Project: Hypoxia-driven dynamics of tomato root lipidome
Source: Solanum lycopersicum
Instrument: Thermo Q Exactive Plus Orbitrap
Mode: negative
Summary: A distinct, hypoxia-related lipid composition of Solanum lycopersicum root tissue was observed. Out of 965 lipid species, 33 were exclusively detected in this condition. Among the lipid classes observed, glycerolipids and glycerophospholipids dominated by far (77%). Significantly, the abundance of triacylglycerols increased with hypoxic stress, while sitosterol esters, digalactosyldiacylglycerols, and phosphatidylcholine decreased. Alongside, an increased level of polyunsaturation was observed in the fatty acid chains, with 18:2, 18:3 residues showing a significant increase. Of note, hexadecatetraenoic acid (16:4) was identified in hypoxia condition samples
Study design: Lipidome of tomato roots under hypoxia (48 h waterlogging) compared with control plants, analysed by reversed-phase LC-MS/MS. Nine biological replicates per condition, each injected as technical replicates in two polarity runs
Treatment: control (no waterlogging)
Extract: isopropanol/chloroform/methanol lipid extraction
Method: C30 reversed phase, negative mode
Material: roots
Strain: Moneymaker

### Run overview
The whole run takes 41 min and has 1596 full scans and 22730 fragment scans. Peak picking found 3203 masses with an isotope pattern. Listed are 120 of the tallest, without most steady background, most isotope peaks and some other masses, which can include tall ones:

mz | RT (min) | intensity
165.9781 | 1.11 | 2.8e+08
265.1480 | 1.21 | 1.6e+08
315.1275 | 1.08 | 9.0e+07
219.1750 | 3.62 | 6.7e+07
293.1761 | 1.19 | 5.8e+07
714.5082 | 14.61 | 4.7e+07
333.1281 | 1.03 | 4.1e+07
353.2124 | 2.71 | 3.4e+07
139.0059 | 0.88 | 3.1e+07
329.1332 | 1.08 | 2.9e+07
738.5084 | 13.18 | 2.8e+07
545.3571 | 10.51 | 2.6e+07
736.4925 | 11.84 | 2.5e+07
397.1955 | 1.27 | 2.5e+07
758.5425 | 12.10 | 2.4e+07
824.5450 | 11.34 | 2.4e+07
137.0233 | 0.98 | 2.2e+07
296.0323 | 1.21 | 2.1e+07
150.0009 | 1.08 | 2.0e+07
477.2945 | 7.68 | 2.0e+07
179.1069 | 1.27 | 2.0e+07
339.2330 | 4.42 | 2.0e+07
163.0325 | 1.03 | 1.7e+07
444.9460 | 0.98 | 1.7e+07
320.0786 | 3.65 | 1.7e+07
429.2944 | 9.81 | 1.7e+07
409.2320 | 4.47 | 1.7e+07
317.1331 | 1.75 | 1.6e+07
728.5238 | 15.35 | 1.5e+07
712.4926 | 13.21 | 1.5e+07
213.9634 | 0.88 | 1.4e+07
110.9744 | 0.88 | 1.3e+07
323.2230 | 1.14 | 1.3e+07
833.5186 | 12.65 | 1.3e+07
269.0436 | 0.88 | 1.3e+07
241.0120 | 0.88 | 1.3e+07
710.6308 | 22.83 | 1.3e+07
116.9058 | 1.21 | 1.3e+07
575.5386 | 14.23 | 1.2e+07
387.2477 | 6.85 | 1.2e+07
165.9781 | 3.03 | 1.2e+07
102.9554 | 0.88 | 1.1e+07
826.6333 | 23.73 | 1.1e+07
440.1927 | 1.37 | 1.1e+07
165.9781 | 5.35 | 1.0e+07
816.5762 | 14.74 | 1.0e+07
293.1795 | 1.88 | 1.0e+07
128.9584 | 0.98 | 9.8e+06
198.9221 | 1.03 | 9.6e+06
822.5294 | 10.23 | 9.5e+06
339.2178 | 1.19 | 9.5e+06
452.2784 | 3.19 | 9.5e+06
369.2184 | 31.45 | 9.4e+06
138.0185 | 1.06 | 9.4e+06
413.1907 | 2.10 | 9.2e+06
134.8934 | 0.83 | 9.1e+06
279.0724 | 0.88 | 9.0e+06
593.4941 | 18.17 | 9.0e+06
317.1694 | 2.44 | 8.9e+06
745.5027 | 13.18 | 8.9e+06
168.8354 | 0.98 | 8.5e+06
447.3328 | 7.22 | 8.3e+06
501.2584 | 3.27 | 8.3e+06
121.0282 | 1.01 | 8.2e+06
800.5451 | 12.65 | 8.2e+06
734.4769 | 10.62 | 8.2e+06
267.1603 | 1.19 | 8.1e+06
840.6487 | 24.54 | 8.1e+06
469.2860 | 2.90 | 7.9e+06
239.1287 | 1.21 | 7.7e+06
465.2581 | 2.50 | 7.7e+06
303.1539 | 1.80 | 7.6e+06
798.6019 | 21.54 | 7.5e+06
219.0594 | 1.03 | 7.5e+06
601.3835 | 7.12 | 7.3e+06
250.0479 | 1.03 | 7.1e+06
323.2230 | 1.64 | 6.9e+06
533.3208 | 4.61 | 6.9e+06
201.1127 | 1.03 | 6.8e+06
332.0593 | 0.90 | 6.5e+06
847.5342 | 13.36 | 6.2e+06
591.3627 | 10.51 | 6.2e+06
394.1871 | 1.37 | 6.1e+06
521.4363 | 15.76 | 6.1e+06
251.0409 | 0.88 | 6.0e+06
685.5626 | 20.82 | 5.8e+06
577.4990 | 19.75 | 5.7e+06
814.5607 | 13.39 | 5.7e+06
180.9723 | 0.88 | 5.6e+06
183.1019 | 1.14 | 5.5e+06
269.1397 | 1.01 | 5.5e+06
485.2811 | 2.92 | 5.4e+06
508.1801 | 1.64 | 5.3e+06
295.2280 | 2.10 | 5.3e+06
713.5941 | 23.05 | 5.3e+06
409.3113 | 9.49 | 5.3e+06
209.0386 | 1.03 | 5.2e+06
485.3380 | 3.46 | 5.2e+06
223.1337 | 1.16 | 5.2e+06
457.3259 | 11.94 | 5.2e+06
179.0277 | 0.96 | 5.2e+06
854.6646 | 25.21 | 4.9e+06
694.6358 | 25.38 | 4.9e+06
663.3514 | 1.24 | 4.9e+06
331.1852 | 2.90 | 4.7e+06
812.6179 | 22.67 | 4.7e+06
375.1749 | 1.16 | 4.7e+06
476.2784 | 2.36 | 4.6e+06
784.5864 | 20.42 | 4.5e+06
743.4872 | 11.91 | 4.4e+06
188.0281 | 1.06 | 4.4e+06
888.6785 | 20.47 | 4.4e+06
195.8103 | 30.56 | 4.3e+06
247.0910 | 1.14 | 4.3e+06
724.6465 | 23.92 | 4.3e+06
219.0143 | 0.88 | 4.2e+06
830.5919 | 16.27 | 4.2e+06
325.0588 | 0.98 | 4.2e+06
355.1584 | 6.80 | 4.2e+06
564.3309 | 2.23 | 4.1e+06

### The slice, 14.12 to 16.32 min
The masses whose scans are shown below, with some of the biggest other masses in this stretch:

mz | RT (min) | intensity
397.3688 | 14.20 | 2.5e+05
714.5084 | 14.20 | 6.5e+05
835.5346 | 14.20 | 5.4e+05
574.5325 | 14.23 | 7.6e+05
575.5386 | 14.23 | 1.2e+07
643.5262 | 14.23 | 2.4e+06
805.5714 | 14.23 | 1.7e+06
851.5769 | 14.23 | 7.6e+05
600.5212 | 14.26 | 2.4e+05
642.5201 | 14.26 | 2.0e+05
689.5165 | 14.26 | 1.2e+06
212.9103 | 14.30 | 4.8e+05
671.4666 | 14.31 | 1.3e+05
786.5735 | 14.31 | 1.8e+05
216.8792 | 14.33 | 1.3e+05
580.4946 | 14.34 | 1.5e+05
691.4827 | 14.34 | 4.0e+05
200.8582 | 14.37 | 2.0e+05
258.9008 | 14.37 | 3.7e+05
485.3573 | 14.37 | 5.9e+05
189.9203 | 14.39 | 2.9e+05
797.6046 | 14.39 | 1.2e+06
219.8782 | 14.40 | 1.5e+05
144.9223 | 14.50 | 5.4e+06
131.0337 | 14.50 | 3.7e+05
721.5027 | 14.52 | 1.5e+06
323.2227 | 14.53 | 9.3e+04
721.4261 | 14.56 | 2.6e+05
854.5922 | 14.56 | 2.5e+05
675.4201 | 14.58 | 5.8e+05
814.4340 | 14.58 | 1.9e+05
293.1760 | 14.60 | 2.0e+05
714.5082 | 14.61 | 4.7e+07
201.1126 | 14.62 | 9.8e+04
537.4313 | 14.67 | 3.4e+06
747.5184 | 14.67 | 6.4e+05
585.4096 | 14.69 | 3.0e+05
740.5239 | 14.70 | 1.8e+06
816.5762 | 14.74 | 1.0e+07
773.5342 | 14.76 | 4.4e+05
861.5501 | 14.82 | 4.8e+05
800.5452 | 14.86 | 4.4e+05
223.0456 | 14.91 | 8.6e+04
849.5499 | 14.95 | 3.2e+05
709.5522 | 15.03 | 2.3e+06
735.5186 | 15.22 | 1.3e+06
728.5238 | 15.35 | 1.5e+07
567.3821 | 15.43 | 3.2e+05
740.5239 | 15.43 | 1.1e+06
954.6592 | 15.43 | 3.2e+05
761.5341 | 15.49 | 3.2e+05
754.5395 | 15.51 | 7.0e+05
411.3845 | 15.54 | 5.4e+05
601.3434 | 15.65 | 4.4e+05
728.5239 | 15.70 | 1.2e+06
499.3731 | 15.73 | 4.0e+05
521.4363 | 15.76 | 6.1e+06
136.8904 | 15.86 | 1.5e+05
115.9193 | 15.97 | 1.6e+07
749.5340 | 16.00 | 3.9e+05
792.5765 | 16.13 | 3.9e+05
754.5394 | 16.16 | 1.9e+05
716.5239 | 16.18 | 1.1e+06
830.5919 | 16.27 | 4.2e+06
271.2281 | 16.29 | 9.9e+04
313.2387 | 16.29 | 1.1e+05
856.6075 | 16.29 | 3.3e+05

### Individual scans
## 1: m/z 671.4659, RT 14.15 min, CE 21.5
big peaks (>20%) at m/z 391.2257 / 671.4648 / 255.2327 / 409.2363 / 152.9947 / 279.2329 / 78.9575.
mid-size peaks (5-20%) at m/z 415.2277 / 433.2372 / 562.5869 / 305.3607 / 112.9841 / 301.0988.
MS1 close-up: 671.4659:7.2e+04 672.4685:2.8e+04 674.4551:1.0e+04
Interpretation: PA 16:0_18:2, C37H69O8P, [M-H]-; phosphatidic acid by its class-specific fragments. Double-bond positions are not determined.

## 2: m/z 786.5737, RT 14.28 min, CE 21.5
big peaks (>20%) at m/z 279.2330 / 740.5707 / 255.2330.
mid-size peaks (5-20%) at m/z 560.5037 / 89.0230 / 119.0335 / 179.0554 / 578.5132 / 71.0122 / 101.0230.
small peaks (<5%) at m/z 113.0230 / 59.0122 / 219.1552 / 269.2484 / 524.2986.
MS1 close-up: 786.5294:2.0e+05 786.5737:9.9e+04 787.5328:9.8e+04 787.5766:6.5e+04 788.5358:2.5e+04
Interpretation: Composition C43H80NO11-; not identified further. Likely class: Sphingolipids.

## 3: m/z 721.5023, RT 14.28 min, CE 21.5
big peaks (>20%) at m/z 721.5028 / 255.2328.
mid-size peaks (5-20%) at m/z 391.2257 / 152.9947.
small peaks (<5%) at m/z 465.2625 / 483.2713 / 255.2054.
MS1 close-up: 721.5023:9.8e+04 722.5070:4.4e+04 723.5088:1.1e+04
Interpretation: The fragments point to phosphatidylglycerol (or its isomer BMP): PG 16:0_16:0, C38H75O10P, [M-H]-. The spectrum gives chain length, not branching or attachment site.

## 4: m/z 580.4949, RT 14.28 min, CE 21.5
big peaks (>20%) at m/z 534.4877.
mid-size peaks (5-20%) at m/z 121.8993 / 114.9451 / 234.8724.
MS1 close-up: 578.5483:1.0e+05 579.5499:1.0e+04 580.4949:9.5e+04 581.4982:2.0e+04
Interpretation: Composition C35H66NO5-; not identified further.

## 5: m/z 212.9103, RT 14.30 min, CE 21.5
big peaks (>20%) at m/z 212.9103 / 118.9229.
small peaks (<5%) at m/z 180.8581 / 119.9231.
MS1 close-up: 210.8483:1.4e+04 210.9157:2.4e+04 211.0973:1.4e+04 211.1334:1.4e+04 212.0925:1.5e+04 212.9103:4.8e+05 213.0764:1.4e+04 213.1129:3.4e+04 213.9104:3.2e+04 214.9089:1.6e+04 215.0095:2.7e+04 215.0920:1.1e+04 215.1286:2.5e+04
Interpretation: Likely inorganic or metal-containing ion.

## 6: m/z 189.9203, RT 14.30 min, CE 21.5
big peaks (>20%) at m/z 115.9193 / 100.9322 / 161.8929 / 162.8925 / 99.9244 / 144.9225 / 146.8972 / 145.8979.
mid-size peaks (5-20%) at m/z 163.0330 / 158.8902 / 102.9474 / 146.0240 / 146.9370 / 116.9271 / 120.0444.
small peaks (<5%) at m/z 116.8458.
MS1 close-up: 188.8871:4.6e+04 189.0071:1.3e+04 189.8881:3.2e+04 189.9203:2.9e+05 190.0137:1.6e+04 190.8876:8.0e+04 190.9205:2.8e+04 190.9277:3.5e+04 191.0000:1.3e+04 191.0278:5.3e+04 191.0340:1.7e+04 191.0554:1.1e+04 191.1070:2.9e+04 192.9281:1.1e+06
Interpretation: Likely inorganic or metal-containing ion.

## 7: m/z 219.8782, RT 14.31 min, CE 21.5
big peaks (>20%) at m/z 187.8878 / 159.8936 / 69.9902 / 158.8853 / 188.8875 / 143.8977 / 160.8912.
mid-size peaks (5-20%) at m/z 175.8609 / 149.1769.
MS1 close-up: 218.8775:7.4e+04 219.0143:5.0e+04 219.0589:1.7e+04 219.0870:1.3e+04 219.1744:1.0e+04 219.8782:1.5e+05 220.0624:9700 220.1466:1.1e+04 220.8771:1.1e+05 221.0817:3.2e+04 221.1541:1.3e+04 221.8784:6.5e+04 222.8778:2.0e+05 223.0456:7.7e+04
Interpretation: Likely inorganic or metal-containing ion.

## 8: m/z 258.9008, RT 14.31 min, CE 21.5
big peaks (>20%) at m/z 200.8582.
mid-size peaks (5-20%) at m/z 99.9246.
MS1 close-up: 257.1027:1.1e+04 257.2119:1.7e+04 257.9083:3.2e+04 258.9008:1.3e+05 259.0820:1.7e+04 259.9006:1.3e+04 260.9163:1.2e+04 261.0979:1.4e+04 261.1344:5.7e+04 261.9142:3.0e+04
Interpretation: Likely inorganic or metal-containing ion. This scan alone may not settle the call.

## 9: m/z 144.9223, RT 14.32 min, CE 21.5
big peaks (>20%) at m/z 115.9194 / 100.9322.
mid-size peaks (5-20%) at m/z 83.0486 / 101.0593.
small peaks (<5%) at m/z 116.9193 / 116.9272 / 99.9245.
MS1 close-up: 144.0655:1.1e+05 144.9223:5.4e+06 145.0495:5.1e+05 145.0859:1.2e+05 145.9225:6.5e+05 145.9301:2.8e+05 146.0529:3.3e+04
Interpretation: Likely inorganic or metal-containing ion.

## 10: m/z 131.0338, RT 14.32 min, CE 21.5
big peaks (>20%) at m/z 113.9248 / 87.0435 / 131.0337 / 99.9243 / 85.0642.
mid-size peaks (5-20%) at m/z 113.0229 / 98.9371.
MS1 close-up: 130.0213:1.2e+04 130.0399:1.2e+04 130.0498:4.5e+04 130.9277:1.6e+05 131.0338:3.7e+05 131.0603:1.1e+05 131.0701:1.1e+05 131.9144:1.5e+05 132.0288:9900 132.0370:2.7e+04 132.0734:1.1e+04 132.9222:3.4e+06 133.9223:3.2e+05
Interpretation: Losses from the precursor: CO2 to 87.0435. The spectrum may be mixed.

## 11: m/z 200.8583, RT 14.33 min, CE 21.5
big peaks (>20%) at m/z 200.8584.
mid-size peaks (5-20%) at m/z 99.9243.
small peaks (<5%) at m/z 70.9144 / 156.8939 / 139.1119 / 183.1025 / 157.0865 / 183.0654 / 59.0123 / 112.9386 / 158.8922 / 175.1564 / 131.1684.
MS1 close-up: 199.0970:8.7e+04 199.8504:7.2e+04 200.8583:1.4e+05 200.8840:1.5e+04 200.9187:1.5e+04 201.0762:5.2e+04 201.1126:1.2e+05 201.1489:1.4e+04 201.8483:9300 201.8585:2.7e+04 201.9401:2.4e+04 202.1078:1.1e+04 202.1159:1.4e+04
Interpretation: Likely inorganic or metal-containing ion. The spectrum may be mixed.

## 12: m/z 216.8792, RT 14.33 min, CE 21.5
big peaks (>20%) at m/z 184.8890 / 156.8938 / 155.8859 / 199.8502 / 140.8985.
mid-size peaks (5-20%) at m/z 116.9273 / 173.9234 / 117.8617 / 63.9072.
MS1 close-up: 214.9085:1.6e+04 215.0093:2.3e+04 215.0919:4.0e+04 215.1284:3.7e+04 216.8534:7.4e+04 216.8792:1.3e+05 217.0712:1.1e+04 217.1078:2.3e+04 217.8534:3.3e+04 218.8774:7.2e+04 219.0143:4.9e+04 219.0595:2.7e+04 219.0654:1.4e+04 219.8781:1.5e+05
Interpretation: Likely inorganic or metal-containing ion.

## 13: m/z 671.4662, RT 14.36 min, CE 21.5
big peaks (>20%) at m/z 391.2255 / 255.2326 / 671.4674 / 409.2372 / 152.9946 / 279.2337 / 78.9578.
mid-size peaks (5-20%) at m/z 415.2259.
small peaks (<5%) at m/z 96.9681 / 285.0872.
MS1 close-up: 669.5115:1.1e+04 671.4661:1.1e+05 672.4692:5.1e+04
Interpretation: PA 16:0_18:2, C37H69O8P, [M-H]-; phosphatidic acid by its class-specific fragments.

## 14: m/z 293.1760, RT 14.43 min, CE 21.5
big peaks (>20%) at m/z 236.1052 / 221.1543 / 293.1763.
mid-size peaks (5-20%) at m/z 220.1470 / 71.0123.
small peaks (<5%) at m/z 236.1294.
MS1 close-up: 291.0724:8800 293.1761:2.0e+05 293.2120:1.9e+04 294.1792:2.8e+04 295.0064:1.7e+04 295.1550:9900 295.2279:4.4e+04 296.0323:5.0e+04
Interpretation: Composition C17H25O4-; not identified further.

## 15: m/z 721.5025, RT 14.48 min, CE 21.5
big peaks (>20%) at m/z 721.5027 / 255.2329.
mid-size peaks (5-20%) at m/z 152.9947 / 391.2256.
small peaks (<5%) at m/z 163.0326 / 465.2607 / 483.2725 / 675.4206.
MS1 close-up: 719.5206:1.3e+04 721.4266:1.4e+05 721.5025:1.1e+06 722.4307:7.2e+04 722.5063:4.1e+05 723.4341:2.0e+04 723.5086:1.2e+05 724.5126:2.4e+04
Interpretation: phosphatidylglycerol (or its isomer BMP); PG 16:0_16:0; C38H75O10P; [M-H]-.

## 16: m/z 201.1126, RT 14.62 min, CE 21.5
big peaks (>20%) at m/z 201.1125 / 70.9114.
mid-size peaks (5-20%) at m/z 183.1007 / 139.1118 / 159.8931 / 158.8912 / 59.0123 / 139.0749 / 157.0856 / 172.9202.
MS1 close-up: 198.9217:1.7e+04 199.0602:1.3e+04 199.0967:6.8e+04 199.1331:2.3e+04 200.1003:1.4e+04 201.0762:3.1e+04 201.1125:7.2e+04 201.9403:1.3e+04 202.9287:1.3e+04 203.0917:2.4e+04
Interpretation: Losses from the precursor: H2O to 183.1007. Best ion formula, uncertain: C10H17O4-.

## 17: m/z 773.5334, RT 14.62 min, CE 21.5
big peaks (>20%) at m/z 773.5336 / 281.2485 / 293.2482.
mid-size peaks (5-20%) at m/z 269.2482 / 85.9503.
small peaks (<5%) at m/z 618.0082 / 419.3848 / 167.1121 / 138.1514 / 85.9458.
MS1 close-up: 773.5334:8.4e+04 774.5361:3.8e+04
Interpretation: Best ion formula, uncertain: C42H78O10P-.

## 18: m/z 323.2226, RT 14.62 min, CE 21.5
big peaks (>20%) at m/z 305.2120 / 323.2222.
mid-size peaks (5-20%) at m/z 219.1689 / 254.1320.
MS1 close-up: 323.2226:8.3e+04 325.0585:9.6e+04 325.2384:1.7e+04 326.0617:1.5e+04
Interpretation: Losses from the precursor: H2O to 305.2120. Best ion formula, uncertain: C19H31O4-.

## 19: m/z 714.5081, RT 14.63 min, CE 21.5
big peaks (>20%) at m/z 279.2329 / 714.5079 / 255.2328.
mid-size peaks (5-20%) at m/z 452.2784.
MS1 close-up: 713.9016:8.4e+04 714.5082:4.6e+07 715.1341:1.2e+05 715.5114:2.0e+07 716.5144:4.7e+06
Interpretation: [M-H]- of PE 16:0_18:2, C39H74NO8P (rule-based lipid annotation). Double-bond positions are not determined.

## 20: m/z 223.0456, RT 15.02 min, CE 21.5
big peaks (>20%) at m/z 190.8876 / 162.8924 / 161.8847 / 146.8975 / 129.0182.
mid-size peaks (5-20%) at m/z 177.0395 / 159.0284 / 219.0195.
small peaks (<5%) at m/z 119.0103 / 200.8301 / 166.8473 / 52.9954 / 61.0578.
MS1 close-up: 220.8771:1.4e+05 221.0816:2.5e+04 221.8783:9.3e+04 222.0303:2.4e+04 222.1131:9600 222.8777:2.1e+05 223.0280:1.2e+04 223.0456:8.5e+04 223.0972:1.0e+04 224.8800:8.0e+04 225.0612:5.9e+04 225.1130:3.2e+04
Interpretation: Likely inorganic or metal-containing ion. The spectrum may be mixed.

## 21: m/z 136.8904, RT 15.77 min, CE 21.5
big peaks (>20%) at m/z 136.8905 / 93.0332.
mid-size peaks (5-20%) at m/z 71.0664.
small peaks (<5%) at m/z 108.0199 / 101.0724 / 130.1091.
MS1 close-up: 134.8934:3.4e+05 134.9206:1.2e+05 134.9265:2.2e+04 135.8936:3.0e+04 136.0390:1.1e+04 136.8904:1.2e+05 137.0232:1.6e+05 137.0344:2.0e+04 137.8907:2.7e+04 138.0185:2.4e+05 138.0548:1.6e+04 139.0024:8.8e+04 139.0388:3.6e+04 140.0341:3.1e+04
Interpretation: Unknown. The spectrum may be mixed.

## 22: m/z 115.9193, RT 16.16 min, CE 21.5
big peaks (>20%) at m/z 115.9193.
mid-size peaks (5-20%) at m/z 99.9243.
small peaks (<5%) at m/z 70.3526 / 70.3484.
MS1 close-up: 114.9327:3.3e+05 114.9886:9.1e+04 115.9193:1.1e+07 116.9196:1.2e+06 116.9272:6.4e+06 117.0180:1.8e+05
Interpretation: Likely inorganic or metal-containing ion. This scan alone may not settle the call.

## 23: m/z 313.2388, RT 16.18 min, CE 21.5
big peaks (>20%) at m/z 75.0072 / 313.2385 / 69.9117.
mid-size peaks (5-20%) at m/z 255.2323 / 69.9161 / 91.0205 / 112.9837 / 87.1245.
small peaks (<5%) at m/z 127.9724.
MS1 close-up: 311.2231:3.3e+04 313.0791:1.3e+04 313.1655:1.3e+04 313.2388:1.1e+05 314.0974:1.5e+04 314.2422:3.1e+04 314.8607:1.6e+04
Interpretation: Composition C18H33O4-; not identified further. Much of the strong signal is not assigned to this ion.

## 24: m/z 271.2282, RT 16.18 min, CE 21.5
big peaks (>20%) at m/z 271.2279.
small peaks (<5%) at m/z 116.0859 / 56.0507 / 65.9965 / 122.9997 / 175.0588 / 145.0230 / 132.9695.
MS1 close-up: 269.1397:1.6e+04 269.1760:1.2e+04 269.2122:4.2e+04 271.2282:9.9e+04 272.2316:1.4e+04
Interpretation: Best ion formula, uncertain: C16H31O3-. This scan alone may not settle the call.

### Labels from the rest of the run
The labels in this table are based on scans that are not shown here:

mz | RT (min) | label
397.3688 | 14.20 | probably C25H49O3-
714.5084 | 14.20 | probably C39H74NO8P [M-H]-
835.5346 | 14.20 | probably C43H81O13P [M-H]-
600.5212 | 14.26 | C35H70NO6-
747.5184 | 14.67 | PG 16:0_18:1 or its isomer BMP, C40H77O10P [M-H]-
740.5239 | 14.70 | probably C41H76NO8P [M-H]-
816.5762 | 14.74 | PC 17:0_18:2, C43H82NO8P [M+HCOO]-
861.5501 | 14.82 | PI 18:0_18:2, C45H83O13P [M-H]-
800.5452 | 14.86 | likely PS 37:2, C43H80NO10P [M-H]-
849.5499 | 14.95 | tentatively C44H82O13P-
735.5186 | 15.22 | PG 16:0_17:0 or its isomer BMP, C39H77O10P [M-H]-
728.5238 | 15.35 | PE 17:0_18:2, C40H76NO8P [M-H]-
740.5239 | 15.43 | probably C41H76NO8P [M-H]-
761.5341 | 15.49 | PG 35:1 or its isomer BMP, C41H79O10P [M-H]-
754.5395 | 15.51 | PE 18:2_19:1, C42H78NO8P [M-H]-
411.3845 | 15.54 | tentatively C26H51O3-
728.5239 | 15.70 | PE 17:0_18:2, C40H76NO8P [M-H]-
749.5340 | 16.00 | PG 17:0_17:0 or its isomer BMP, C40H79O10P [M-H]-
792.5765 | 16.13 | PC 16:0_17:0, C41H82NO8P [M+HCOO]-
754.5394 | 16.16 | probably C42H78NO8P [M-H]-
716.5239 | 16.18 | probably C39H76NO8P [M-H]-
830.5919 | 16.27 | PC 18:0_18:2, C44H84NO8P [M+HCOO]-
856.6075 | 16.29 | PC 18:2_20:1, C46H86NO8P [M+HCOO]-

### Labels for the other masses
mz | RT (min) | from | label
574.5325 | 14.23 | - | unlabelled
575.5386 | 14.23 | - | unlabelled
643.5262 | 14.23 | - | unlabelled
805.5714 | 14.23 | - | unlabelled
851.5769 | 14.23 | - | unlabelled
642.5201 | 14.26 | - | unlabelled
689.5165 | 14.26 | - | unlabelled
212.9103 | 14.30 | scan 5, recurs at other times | probably an inorganic or metal-containing ion (perhaps background, or a peak's tail)
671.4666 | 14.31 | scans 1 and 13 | PA 16:0_18:2, C37H69O8P [M-H]-
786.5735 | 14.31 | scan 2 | C43H80NO11-
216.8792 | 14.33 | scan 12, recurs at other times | probably an inorganic or metal-containing ion (perhaps background, or a peak's tail)
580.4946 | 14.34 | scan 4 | C35H66NO5-
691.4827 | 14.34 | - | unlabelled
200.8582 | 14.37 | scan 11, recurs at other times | probably an inorganic or metal-containing ion (perhaps background, or a peak's tail)
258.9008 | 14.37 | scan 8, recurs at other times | probably an inorganic or metal-containing ion (perhaps background, or a peak's tail)
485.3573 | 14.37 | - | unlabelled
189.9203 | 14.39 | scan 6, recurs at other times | probably an inorganic or metal-containing ion (perhaps background, or a peak's tail)
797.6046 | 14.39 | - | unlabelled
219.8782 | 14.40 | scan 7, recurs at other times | probably an inorganic or metal-containing ion (perhaps background, or a peak's tail)
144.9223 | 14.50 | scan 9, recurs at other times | probably an inorganic or metal-containing ion (perhaps background, or a peak's tail)
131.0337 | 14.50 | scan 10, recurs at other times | unlabelled (perhaps background, or a peak's tail)
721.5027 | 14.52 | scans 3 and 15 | PG 16:0_16:0 or its isomer BMP, C38H75O10P [M-H]-
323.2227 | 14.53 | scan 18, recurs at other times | tentatively C19H31O4- (perhaps background, or a peak's tail)
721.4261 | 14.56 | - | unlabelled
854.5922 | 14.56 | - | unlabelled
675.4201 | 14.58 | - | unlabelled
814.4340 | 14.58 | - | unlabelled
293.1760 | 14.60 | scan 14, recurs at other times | C17H25O4- (perhaps background, or a peak's tail)
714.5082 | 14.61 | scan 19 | PE 16:0_18:2, C39H74NO8P [M-H]-
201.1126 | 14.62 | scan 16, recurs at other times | tentatively C10H17O4- (perhaps background, or a peak's tail)
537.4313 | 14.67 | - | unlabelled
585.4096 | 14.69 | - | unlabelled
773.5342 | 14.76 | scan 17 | tentatively C42H78O10P-
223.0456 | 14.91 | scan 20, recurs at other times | probably an inorganic or metal-containing ion (perhaps background, or a peak's tail)
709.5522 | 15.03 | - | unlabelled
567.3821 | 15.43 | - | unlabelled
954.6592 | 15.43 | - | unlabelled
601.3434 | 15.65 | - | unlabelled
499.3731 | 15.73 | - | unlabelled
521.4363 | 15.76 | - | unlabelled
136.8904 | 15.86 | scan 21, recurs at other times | unlabelled (perhaps background, or a peak's tail)
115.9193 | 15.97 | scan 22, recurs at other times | probably an inorganic or metal-containing ion (perhaps background, or a peak's tail)
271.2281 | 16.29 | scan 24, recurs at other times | tentatively C16H31O3- (perhaps background, or a peak's tail)
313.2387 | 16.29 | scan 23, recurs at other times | probably C18H33O4- (the spectrum may be mixed) (perhaps background, or a peak's tail)